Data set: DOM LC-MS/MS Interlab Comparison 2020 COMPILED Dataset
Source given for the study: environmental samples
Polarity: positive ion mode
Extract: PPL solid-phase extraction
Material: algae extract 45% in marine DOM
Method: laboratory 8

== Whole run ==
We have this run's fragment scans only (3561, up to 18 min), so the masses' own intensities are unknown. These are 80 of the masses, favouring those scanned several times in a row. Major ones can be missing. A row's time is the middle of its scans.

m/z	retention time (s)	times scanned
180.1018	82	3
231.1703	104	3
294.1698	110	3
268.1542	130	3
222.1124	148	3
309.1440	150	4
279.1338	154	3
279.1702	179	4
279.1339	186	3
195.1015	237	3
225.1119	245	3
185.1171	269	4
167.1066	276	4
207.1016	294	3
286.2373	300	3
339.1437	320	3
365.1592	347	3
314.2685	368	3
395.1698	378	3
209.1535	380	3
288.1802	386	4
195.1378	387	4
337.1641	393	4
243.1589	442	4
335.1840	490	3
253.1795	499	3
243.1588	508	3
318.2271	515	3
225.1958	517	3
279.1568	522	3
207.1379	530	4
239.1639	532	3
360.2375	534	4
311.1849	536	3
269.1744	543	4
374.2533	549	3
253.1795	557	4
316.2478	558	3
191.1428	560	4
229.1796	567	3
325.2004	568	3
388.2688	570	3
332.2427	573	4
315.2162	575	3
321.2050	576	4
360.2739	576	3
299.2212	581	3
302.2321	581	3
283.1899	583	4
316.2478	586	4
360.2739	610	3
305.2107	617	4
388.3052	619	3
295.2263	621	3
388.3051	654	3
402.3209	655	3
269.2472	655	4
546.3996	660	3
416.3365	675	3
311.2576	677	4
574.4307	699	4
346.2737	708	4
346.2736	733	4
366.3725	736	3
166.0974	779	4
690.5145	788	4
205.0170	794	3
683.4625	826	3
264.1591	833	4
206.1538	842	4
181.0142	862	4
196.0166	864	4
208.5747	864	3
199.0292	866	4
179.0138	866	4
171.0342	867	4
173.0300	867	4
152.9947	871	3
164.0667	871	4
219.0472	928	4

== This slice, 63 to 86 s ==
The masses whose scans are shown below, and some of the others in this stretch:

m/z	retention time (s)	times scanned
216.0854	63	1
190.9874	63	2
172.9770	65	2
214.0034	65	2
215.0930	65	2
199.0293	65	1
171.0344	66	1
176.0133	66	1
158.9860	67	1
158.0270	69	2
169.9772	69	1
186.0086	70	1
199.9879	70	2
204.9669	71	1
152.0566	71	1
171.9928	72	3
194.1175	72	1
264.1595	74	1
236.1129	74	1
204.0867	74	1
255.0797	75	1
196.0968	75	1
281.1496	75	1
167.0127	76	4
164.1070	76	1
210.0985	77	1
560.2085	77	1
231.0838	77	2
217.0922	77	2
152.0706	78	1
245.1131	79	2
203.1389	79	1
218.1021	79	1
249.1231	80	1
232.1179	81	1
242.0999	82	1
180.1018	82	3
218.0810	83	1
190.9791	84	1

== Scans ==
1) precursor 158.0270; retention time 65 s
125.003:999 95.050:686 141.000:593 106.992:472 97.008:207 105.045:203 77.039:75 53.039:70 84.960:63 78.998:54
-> Composition C6H8NO2S+; not identified further. Much of the strong signal is not assigned to this ion.

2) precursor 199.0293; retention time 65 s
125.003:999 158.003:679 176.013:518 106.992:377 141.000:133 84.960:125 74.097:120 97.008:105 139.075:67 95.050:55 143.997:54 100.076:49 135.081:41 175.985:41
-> Small ions: 95.050 C6H7O+. No formula scored well. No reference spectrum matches.

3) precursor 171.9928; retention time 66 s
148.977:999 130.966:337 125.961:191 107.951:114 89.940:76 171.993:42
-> Likely inorganic or metal-containing ion.

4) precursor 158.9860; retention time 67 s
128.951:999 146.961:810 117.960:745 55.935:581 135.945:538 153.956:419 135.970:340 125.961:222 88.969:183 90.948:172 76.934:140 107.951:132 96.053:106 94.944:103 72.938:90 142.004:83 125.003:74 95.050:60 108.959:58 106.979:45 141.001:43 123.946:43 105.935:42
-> Likely inorganic or metal-containing ion.

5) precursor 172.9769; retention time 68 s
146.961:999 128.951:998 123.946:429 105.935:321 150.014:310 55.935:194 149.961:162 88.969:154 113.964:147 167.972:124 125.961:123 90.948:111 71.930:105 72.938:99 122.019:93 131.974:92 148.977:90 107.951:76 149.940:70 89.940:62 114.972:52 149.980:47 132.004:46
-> Likely inorganic or metal-containing ion.

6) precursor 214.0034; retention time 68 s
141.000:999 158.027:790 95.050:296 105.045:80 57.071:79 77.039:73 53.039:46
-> Small ions: 105.045 C6H5N2+. No formula scored well. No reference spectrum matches.

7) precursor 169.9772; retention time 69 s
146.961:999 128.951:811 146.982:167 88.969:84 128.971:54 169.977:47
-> Likely inorganic or metal-containing ion.

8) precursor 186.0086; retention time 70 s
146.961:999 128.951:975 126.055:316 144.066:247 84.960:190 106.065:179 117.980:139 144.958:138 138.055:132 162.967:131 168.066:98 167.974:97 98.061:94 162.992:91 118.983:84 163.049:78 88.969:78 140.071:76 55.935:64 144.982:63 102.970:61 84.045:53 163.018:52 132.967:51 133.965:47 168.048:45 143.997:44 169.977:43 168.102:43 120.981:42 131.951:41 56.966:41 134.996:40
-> Likely inorganic or metal-containing ion.

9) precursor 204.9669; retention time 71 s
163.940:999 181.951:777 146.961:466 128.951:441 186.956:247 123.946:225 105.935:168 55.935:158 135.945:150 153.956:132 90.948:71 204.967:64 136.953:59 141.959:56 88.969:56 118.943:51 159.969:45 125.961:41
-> Likely inorganic or metal-containing ion.

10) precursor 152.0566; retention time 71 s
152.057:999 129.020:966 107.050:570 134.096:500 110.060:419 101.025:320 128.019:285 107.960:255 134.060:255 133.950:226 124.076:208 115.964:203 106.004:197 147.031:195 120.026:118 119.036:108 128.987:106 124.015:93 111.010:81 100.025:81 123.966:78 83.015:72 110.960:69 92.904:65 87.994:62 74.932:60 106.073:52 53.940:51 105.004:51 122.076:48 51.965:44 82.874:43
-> Ion formula probably C5H6N5O+.

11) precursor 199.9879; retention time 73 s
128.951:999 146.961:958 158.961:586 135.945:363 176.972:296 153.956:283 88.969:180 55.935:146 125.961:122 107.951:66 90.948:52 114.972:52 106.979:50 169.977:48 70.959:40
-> Likely inorganic or metal-containing ion.

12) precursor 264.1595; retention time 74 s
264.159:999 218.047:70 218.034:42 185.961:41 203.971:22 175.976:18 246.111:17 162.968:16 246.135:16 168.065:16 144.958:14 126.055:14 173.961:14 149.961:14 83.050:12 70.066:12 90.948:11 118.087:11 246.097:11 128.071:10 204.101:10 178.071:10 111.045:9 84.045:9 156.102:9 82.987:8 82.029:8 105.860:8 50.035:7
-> Composition C15H22NO3+; not identified further. A better scan would help confirm this.

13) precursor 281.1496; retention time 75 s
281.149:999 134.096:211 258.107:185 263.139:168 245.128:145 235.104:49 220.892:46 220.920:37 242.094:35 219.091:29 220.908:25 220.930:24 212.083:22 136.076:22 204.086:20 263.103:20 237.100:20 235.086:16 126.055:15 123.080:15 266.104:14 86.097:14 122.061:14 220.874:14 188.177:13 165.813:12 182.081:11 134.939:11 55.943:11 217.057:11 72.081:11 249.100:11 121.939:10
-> Composition C14H21N2O4+; not identified further. A better scan would help confirm this.
Annotated peaks:
  281.149 = C14H21N2O4+ precursor
  263.139 = C14H19N2O3+
  245.128 = C14H17N2O2+
  212.083 = C14H12O2+•
  182.081 = C9H12NO3+
  136.076 = C8H10NO+
  134.096 = C9H12N+
  126.055 = C6H8NO2+
  123.080 = C8H11O+
  122.061 = C7H8NO+
  86.097 = C5H12N+
  72.081 = C4H10N+

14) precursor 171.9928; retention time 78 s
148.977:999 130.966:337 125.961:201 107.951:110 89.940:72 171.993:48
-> Likely inorganic or metal-containing ion.

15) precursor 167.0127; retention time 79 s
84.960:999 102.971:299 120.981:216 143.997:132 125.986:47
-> Likely inorganic or metal-containing ion.

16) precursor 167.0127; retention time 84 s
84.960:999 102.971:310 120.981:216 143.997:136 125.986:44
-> Likely inorganic or metal-containing ion.

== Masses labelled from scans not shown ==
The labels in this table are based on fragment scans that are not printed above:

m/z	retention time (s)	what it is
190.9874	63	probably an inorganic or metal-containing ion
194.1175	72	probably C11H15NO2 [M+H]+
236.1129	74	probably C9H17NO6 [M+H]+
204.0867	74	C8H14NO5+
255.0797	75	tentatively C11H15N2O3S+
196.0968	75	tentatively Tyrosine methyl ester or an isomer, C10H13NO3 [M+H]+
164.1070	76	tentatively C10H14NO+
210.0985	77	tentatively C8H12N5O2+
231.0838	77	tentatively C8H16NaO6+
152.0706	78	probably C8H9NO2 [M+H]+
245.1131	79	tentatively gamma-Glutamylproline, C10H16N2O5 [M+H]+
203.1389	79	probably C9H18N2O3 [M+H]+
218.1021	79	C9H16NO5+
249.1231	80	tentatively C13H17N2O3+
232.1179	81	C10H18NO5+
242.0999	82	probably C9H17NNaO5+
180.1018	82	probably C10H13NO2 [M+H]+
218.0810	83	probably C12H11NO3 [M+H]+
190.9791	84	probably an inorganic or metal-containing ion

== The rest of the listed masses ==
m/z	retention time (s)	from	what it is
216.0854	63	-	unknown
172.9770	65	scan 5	probably an inorganic or metal-containing ion
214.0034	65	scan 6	unknown
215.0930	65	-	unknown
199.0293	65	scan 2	unknown
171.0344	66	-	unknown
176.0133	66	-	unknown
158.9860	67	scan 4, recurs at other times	probably an inorganic or metal-containing ion (perhaps background, or a peak's tail)
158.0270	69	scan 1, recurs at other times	probably C6H8NO2S+ (the spectrum may be mixed) (perhaps background, or a peak's tail)
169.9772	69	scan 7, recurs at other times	probably an inorganic or metal-containing ion (perhaps background, or a peak's tail)
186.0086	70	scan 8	probably an inorganic or metal-containing ion
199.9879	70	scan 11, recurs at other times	probably an inorganic or metal-containing ion (perhaps background, or a peak's tail)
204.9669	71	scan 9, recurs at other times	probably an inorganic or metal-containing ion (perhaps background, or a peak's tail)
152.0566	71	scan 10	tentatively C5H6N5O+
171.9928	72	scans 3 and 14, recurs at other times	probably an inorganic or metal-containing ion (perhaps background, or a peak's tail)
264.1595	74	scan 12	probably C15H22NO3+
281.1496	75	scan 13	probably C14H21N2O4+
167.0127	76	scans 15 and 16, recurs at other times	probably an inorganic or metal-containing ion (perhaps background, or a peak's tail)
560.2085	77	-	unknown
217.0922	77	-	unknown